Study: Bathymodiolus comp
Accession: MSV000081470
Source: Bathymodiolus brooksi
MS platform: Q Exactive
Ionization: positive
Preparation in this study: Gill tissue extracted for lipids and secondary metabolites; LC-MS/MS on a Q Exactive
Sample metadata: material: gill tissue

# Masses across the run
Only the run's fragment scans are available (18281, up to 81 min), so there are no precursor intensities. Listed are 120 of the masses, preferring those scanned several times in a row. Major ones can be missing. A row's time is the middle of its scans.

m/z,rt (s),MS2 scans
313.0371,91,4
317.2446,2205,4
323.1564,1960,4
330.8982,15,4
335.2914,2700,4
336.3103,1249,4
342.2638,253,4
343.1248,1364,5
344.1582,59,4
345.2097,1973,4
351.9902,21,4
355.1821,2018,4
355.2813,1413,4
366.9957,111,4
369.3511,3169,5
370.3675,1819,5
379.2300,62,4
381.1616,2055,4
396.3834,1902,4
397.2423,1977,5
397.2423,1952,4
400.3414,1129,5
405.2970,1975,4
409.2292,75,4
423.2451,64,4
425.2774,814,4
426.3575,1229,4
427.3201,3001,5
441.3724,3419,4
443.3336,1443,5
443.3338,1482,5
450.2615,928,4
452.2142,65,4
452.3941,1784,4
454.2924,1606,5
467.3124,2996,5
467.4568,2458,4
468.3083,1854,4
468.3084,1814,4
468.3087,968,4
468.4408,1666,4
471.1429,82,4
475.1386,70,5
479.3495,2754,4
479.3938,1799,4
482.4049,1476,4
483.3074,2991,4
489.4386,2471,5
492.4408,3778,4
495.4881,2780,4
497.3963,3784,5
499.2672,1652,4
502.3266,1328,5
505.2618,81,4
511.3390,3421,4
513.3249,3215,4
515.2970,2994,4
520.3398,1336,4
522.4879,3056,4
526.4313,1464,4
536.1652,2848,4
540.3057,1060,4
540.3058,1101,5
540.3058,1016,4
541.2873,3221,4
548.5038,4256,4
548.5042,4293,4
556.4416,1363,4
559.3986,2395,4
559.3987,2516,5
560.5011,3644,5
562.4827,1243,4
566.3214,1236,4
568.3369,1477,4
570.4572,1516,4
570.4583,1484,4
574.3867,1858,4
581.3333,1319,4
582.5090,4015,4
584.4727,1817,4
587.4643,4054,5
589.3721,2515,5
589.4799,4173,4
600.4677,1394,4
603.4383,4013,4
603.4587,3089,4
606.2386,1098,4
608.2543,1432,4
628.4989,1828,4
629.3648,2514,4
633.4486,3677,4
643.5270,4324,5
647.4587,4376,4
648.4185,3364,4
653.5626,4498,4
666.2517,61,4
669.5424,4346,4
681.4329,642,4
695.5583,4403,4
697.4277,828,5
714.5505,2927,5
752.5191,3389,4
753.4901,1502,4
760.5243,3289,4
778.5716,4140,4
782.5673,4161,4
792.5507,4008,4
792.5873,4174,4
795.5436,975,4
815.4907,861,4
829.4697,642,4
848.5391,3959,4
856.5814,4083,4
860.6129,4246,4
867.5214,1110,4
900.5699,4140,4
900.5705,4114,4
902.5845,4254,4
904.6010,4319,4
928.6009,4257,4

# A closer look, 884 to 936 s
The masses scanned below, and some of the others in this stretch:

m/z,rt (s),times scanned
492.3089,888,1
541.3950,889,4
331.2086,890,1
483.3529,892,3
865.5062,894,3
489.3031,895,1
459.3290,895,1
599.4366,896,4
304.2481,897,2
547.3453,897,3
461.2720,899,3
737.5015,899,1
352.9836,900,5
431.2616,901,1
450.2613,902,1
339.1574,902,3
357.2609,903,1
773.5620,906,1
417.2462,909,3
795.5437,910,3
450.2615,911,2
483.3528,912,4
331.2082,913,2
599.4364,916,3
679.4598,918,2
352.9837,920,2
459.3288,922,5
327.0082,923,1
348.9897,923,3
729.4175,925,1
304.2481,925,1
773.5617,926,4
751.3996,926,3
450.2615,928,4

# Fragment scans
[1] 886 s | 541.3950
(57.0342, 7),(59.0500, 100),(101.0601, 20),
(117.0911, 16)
[M+H]+ of C27H56O10, probably PPG (9), CC(O)COC(C)COC(C)COC(C)COC(C)COC(C)COC(C)COC(C)COC(C)CO. Class: Organooxygen compounds.
Peak formulas, by exact mass: m/z 57.0342 C3H5O+; m/z 59.0500 C3H7O+; m/z 101.0601 C5H9O2+; m/z 117.0911 C6H13O2+
Possible structures for C27H56O10 [M+H]+ (probability): PPG (9), CC(O)COC(C)COC(C)COC(C)COC(C)COC(C)COC(C)COC(C)COC(C)CO: 71%; other: 29%

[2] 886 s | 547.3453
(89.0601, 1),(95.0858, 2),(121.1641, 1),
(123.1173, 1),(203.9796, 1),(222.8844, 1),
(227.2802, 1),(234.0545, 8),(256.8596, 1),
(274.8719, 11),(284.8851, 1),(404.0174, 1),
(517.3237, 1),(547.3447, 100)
Tentative composition C26H52NaO10+. Another ion of the same compound would help confirm this.

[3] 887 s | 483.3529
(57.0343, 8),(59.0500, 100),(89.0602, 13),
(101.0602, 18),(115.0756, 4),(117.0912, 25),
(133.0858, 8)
[M+H]+ of C24H50O9; probably PPG (8), CC(O)COC(C)COC(C)COC(C)COC(C)COC(C)COC(C)COC(C)CO or a near isomer. Class: Organooxygen compounds.
Peak formulas, by exact mass: m/z 57.0343 C3H5O+; m/z 59.0500 C3H7O+; m/z 89.0602 C4H9O2+; m/z 101.0602 C5H9O2+; m/z 115.0756 C6H11O2+; m/z 117.0912 C6H13O2+; m/z 133.0858 C6H13O3+
Possible structures for C24H50O9 [M+H]+ (probability): PPG (8), CC(O)COC(C)COC(C)COC(C)COC(C)COC(C)COC(C)COC(C)CO: 22%; CC(O)COC(C)COC(C)COC(C)COCC(C)OCC(C)OCC(C)OCC(C)O: 12%; other: 66%

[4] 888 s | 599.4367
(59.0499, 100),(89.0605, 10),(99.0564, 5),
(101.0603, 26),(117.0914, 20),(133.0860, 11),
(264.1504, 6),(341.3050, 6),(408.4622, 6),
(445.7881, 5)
[M+H]+ of C30H62O11; a weak lead is CC(O)COC(C)COC(C)COC(C)COC(C)COCC(C)OCC(C)OCC(C)OCC(C)OCC(C)O or something close to it. Class: Organooxygen compounds.
Peak formulas, by exact mass: m/z 59.0499 C3H7O+; m/z 89.0605 C4H9O2+; m/z 101.0603 C5H9O2+; m/z 117.0914 C6H13O2+; m/z 133.0860 C6H13O3+

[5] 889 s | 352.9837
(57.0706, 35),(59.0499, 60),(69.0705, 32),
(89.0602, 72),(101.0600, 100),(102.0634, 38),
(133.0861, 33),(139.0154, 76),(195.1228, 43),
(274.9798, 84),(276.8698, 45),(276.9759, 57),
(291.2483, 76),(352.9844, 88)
Low-mass fragments fit 133.0861 C6H13O3+, 101.0600 C5H9O2+, 89.0602 C4H9O2+, 69.0705 C5H9+, 57.0706 C4H9+. Possible markers: 133.0861 (polyethylene glycol unit), 89.0602 (polyethylene glycol unit).

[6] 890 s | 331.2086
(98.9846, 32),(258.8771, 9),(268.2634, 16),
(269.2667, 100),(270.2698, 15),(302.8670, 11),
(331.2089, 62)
Ion formula C15H32NaO6+; adduct and structure open. Another ion of the same compound would help confirm this. Some main peaks are unassigned, so the spectrum may be mixed.

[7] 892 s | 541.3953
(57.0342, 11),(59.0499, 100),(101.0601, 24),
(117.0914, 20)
[M+H]+ of C27H56O10, probably PPG (9), CC(O)COC(C)COC(C)COC(C)COC(C)COC(C)COC(C)COC(C)COC(C)CO. Class: Organooxygen compounds.
Peak formulas, by exact mass: m/z 57.0342 C3H5O+; m/z 59.0499 C3H7O+; m/z 101.0601 C5H9O2+; m/z 117.0914 C6H13O2+
Possible structures for C27H56O10 [M+H]+ (probability): PPG (9), CC(O)COC(C)COC(C)COC(C)COC(C)COC(C)COC(C)COC(C)COC(C)CO: 71%; other: 29%

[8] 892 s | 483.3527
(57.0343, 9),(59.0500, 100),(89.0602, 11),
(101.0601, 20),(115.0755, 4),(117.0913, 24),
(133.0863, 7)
Tentatively PPG (8), CC(O)COC(C)COC(C)COC(C)COC(C)COC(C)COC(C)COC(C)CO (C24H50O9, [M+H]+). Class: Organooxygen compounds.
Peak formulas, by exact mass: m/z 57.0343 C3H5O+; m/z 59.0500 C3H7O+; m/z 89.0602 C4H9O2+; m/z 101.0601 C5H9O2+; m/z 117.0913 C6H13O2+; m/z 133.0863 C6H13O3+
Possible structures for C24H50O9 [M+H]+ (probability): PPG (8), CC(O)COC(C)COC(C)COC(C)COC(C)COC(C)COC(C)COC(C)CO: 58%; other: 42%

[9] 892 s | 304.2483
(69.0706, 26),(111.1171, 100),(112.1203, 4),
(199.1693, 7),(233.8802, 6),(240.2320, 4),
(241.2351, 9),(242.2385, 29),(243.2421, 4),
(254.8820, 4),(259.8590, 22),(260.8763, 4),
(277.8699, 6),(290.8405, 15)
Tentatively 2,2,4-Trimethyl-1,3-pentadienol diisobutyrate, CC(C)C(=O)OCC(C)(C)C(OC(=O)C(C)C)C(C)C (C16H30O4, [M+NH4]+).
Peak formulas, by exact mass: m/z 69.0706 C5H9+; m/z 111.1171 C8H15+; m/z 199.1693 C12H23O2+
Possible structures for C16H30O4 [M+NH4]+ (probability): 2,2,4-Trimethyl-1,3-pentadienol diisobutyrate, CC(C)C(=O)OCC(C)(C)C(OC(=O)C(C)C)C(C)C: 69%; (3-butanoyloxy-2,2,4-trimethylpentyl) butanoate, CCCC(=O)OCC(C)(C)C(OC(=O)CCC)C(C)C: 5%; other: 26%

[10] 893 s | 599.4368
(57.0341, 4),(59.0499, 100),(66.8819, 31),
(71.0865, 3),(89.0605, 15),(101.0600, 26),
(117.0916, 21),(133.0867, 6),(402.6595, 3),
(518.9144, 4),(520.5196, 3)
[M+H]+ of C30H62O11; a weak lead is CC(O)COC(C)COC(C)COC(C)COC(C)COCC(C)OCC(C)OCC(C)OCC(C)OCC(C)O or something close to it. Class: Organooxygen compounds.
Peak formulas, by exact mass: m/z 59.0499 C3H7O+; m/z 89.0605 C4H9O2+; m/z 101.0600 C5H9O2+; m/z 117.0916 C6H13O2+; m/z 133.0867 C6H13O3+

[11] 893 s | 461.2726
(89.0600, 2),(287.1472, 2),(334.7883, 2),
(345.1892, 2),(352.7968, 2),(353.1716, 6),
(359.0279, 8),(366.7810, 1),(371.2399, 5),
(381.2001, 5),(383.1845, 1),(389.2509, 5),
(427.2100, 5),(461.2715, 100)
Likely siloxane background ion. This scan alone may not settle the call.

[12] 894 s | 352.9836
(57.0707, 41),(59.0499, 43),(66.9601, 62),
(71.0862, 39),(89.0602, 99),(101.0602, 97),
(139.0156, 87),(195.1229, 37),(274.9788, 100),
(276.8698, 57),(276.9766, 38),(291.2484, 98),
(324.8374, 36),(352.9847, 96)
Low-mass fragments fit 101.0602 C5H9O2+, 89.0602 C4H9O2+, 71.0862 C5H11+. Possible markers: 89.0602 (polyethylene glycol unit).

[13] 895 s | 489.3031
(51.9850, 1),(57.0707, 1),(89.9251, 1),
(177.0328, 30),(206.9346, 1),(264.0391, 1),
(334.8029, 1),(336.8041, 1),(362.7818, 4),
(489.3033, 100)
Ion formula C23H46NaO9+; adduct and structure open. Another ion of the same compound would help confirm this.

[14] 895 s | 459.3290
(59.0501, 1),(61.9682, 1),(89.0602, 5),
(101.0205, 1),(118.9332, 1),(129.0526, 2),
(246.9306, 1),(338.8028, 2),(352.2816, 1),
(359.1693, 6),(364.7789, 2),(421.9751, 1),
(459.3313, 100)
Tentative composition C23H48NaO7+.

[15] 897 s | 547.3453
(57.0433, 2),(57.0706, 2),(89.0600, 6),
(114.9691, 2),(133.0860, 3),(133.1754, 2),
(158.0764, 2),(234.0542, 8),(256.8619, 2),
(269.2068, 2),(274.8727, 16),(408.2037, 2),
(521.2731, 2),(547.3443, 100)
Tentative composition C26H52NaO10+. Another ion of the same compound would help confirm this.

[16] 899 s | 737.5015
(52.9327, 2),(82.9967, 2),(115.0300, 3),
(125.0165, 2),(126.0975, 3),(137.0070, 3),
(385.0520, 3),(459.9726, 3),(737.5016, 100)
Ion formula C36H74NaO13+; adduct and structure open. Another ion of the same compound would help confirm this.

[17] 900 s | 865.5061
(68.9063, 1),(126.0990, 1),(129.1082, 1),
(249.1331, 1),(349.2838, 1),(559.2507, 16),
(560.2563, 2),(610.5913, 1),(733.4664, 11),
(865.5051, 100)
Tentative composition C48H74NaO12+.

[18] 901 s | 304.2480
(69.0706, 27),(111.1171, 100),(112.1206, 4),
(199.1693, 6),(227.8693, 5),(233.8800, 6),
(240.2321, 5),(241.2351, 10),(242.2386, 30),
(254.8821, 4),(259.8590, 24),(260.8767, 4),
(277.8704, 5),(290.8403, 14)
Tentatively 2,2,4-Trimethyl-1,3-pentadienol diisobutyrate, CC(C)C(=O)OCC(C)(C)C(OC(=O)C(C)C)C(C)C (C16H30O4, [M+NH4]+).
Peak formulas, by exact mass: m/z 69.0706 C5H9+; m/z 111.1171 C8H15+; m/z 199.1693 C12H23O2+; m/z 240.2321 C15H30NO+ (loss of CH2O2 + H2O)
Possible structures for C16H30O4 [M+NH4]+ (probability): 2,2,4-Trimethyl-1,3-pentadienol diisobutyrate, CC(C)C(=O)OCC(C)(C)C(OC(=O)C(C)C)C(C)C: 69%; (3-butanoyloxy-2,2,4-trimethylpentyl) butanoate, CCCC(=O)OCC(C)(C)C(OC(=O)CCC)C(C)C: 5%; other: 26%

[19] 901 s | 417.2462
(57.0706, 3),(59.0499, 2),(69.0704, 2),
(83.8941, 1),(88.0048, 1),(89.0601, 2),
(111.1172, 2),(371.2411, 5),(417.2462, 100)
Neutral losses: CH2O2 to 371.2411. Low-mass fragments fit 111.1172 C8H15+, 89.0601 C4H9O2+, 69.0704 C5H9+. Possible markers: 89.0601 (polyethylene glycol unit).

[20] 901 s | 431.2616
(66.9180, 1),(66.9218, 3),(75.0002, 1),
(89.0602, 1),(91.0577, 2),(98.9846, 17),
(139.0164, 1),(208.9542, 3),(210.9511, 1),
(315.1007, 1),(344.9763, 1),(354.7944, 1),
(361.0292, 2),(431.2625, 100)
Likely formula C20H40O8 ([M+Na]+, ion C20H40NaO8+). Class: Carboxylic acids and derivatives. Another ion of the same compound would help confirm this.
Peak formulas, by exact mass: m/z 89.0602 C4H9O2+; m/z 431.2625 precursor

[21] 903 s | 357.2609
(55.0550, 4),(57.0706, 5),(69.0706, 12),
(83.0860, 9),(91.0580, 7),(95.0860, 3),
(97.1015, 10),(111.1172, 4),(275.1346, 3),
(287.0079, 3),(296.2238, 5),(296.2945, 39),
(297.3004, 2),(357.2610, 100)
Low-mass fragments fit 111.1172 C8H15+, 97.1015 C7H13+, 95.0860 C7H11+, 83.0860 C6H11+, 69.0706 C5H9+.

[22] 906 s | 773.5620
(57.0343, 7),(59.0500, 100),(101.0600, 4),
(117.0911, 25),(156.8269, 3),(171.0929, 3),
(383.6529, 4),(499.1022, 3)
[M+H]+ of C39H80O14, probably CC(O)COC(C)COC(C)COC(C)COC(C)COC(C)COC(C)COC(C)COC(C)COC(C)COC(C)COC(C)COC(C)CO. Class: Organooxygen compounds.
Peak formulas, by exact mass: m/z 57.0343 C3H5O+; m/z 59.0500 C3H7O+; m/z 117.0911 C6H13O2+
Possible structures for C39H80O14 [M+H]+ (probability): CC(O)COC(C)COC(C)COC(C)COC(C)COC(C)COC(C)COC(C)COC(C)COC(C)COC(C)COC(C)COC(C)CO: 77%; other: 23%

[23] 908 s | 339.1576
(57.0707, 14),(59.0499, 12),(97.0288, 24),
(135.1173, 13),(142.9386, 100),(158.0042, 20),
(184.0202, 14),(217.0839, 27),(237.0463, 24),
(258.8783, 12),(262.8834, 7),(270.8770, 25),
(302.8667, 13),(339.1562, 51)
Low-mass fragments fit 135.1173 C10H15+, 97.0288 C5H5O2+.

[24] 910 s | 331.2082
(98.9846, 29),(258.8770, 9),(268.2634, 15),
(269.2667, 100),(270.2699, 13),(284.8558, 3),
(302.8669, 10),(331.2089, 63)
Tentative composition C15H32NaO6+. Another ion of the same compound would help confirm this. Some main peaks are unassigned, so the spectrum may be mixed.

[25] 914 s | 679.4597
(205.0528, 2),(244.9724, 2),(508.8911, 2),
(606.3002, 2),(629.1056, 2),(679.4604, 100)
Ion formula C33H68NaO12+; adduct and structure open. Another ion of the same compound would help confirm this.

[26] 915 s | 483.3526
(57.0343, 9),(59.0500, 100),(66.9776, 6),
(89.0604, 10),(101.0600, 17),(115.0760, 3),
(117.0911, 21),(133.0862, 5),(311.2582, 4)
Tentatively PPG (8), CC(O)COC(C)COC(C)COC(C)COC(C)COC(C)COC(C)COC(C)CO (C24H50O9, [M+H]+). Class: Organooxygen compounds.
Peak formulas, by exact mass: m/z 57.0343 C3H5O+; m/z 59.0500 C3H7O+; m/z 89.0604 C4H9O2+; m/z 101.0600 C5H9O2+; m/z 117.0911 C6H13O2+; m/z 133.0862 C6H13O3+
Possible structures for C24H50O9 [M+H]+ (probability): PPG (8), CC(O)COC(C)COC(C)COC(C)COC(C)COC(C)COC(C)COC(C)CO: 57%; other: 43%

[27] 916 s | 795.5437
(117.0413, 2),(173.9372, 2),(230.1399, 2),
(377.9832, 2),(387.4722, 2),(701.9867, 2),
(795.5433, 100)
Elutes with scan 22, and the two masses fit one molecule, C39H80O14, as [M+H]+ there and [M+Na]+ here. So this ion is probably C39H80NaO14+.

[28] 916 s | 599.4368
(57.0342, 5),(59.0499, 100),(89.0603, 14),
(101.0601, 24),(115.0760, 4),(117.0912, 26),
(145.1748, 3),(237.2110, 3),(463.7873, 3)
[M+H]+ of C30H62O11; a weak lead is CC(O)COC(C)COC(C)COC(C)COC(C)COCC(C)OCC(C)OCC(C)OCC(C)OCC(C)O or something close to it.
Peak formulas, by exact mass: m/z 57.0342 C3H5O+; m/z 59.0499 C3H7O+; m/z 89.0603 C4H9O2+; m/z 101.0601 C5H9O2+; m/z 115.0760 C6H11O2+; m/z 117.0912 C6H13O2+

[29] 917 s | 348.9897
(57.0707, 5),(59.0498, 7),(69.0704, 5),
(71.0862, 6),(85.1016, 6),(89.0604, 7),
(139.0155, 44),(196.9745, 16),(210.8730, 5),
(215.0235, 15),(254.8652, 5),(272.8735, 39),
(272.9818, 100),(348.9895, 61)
Ion formula C9H18Cl3NaO4P+; adduct and structure open.

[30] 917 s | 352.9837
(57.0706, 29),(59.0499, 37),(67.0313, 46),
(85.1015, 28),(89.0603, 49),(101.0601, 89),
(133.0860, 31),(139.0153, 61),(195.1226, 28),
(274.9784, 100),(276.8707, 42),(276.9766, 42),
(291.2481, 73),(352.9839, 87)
Low-mass fragments fit 133.0860 C6H13O3+, 101.0601 C5H9O2+, 89.0603 C4H9O2+, 85.1015 C6H13+. Possible markers: 133.0860 (polyethylene glycol unit), 89.0603 (polyethylene glycol unit).

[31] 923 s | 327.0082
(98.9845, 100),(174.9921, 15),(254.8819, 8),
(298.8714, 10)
Tentative composition C9H19Cl3O4P+.

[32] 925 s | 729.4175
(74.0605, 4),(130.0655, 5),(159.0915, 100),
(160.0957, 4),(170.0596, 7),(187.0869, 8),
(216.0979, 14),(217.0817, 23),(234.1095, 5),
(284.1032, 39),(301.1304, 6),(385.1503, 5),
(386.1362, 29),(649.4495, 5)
Likely formula C37H56N6O9 ([M+H]+, ion C37H57N6O9+).
Peak formulas, by exact mass: m/z 74.0605 C3H8NO+; m/z 130.0655 C9H8N+; m/z 159.0915 C10H11N2+; m/z 187.0869 C11H11N2O+; m/z 216.0979 C8H14N3O4+; m/z 217.0817 C8H13N2O5+; m/z 234.1095 C8H16N3O5+; m/z 284.1032 C15H14N3O3+; m/z 301.1304 C15H17N4O3+; m/z 385.1503 C18H25O9+; m/z 386.1362 C19H20N3O6+

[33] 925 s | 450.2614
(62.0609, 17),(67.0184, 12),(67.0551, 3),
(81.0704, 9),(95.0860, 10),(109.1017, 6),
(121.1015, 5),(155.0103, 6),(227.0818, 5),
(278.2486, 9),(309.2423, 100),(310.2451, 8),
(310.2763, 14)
LPE 16:2, C21H40NO7P, [M+H]+; lysophosphatidylethanolamine by its class-specific fragments.
Peak formulas, by exact mass: m/z 62.0609 C2H8NO+; m/z 67.0184 C4H3O+; m/z 81.0704 C6H9+; m/z 95.0860 C7H11+; m/z 109.1017 C8H13+; m/z 121.1015 C9H13+; m/z 155.0103 C3H8O5P+; m/z 278.2486 C18H32NO+; m/z 309.2423 C19H33O3+

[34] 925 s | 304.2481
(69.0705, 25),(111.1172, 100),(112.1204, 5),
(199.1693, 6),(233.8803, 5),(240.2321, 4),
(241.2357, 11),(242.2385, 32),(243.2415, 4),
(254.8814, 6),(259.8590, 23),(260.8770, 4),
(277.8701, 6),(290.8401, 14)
Tentatively 2,2,4-Trimethyl-1,3-pentadienol diisobutyrate, CC(C)C(=O)OCC(C)(C)C(OC(=O)C(C)C)C(C)C (C16H30O4, [M+NH4]+).
Peak formulas, by exact mass: m/z 69.0705 C5H9+; m/z 111.1172 C8H15+; m/z 199.1693 C12H23O2+; m/z 240.2321 C15H30NO+ (loss of CH2O2 + H2O)
Possible structures for C16H30O4 [M+NH4]+ (probability): 2,2,4-Trimethyl-1,3-pentadienol diisobutyrate, CC(C)C(=O)OCC(C)(C)C(OC(=O)C(C)C)C(C)C: 69%; (3-butanoyloxy-2,2,4-trimethylpentyl) butanoate, CCCC(=O)OCC(C)(C)C(OC(=O)CCC)C(C)C: 5%; other: 26%

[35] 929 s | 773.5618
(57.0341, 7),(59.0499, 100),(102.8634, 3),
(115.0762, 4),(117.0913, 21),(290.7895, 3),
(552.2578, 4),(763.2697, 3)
[M+H]+ of C39H80O14, probably CC(O)COC(C)COC(C)COC(C)COC(C)COC(C)COC(C)COC(C)COC(C)COC(C)COC(C)COC(C)COC(C)CO. Class: Organooxygen compounds.
Peak formulas, by exact mass: m/z 57.0341 C3H5O+; m/z 59.0499 C3H7O+; m/z 117.0913 C6H13O2+
Possible structures for C39H80O14 [M+H]+ (probability): CC(O)COC(C)COC(C)COC(C)COC(C)COC(C)COC(C)COC(C)COC(C)COC(C)COC(C)COC(C)COC(C)CO: 77%; other: 23%

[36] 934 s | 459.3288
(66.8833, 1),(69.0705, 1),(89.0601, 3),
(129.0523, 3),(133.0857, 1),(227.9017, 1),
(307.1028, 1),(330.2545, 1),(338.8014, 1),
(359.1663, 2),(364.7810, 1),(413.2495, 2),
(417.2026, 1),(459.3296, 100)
Tentative composition C23H48NaO7+. This scan alone may not settle the call.

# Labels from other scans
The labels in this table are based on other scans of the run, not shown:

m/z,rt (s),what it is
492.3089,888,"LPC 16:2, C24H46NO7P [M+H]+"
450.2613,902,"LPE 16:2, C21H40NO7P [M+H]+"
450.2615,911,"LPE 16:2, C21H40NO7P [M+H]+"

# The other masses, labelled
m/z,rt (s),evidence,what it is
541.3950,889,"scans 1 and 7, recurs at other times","likely PPG (9), C27H56O10 [M+H]+, usually a lab contaminant (perhaps background, or a peak's tail)"
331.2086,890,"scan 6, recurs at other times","probably C15H32NaO6+ (the spectrum may be mixed) (perhaps background, or a peak's tail)"
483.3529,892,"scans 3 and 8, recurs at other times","likely PPG (8) or an isomer, C24H50O9 [M+H]+, usually a lab contaminant (perhaps background, or a peak's tail)"
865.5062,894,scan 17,tentatively C48H74NaO12+
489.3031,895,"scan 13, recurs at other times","probably C23H46NaO9+ (perhaps background, or a peak's tail)"
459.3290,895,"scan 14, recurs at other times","tentatively C23H48NaO7+ (perhaps background, or a peak's tail)"
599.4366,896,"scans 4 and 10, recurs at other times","tentatively CC(O)COC(C)COC(C)COC(C)COC(C)COCC(C)OCC(C)OCC(C)OCC(C)OCC(C)O or an isomer, C30H62O11 [M+H]+, usually a lab contaminant (perhaps background, or a peak's tail)"
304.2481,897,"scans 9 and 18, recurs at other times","tentatively 2,2,4-Trimethyl-1,3-pentadienol diisobutyrate, C16H30O4 [M+NH4]+, usually a lab contaminant (perhaps background, or a peak's tail)"
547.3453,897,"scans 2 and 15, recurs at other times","tentatively C26H52NaO10+ (perhaps background, or a peak's tail)"
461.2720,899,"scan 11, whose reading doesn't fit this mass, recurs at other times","unknown (perhaps background, or a peak's tail)"
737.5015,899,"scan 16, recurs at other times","probably C36H74NaO13+ (perhaps background, or a peak's tail)"
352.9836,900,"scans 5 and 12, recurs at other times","unknown (perhaps background, or a peak's tail)"
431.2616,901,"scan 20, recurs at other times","probably C20H40O8 [M+Na]+ (perhaps background, or a peak's tail)"
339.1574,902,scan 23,unknown
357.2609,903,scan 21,unknown
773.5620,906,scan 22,"likely CC(O)COC(C)COC(C)COC(C)COC(C)COC(C)COC(C)COC(C)COC(C)COC(C)COC(C)COC(C)COC(C)CO, C39H80O14 [M+H]+, usually a lab contaminant"
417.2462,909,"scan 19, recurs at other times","unknown (perhaps background, or a peak's tail)"
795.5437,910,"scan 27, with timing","probably [M+Na]+ of the molecule that gives 773.5620 (C39H80O14), usually a lab contaminant"
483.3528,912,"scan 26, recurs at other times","tentatively PPG (8), C24H50O9 [M+H]+, usually a lab contaminant (perhaps background, or a peak's tail)"
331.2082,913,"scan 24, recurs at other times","tentatively C15H32NaO6+ (the spectrum may be mixed) (perhaps background, or a peak's tail)"
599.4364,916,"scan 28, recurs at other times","tentatively CC(O)COC(C)COC(C)COC(C)COC(C)COCC(C)OCC(C)OCC(C)OCC(C)OCC(C)O or an isomer, C30H62O11 [M+H]+, usually a lab contaminant (perhaps background, or a peak's tail)"
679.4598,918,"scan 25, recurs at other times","probably C33H68NaO12+ (perhaps background, or a peak's tail)"
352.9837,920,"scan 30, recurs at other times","unknown (perhaps background, or a peak's tail)"
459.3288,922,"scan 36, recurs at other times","tentatively C23H48NaO7+ (perhaps background, or a peak's tail)"
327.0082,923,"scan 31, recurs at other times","tentatively C9H19Cl3O4P+ (perhaps background, or a peak's tail)"
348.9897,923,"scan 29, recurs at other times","probably C9H18Cl3NaO4P+ (perhaps background, or a peak's tail)"
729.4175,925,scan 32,probably C37H56N6O9 [M+H]+
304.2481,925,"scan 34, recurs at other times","tentatively 2,2,4-Trimethyl-1,3-pentadienol diisobutyrate, C16H30O4 [M+NH4]+, usually a lab contaminant (perhaps background, or a peak's tail)"
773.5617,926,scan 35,"likely CC(O)COC(C)COC(C)COC(C)COC(C)COC(C)COC(C)COC(C)COC(C)COC(C)COC(C)COC(C)COC(C)CO, C39H80O14 [M+H]+, usually a lab contaminant"
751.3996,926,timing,probably [M+Na]+ of the molecule that gives 729.4175 (C37H56N6O9)
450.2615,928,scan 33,"LPE 16:2, C21H40NO7P [M+H]+"

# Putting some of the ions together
- At 906 s, 2 masses probably come from one molecule, likely CC(O)COC(C)COC(C)COC(C)COC(C)COC(C)COC(C)COC(C)COC(C)COC(C)COC(C)COC(C)COC(C)CO (C39H80O14), usually a lab contaminant: 773.5620 [M+H]+ and 795.5437 [M+Na]+.
- At 925 s, 2 masses probably come from one molecule, C37H56N6O9: 729.4175 [M+H]+ and 751.3996 [M+Na]+.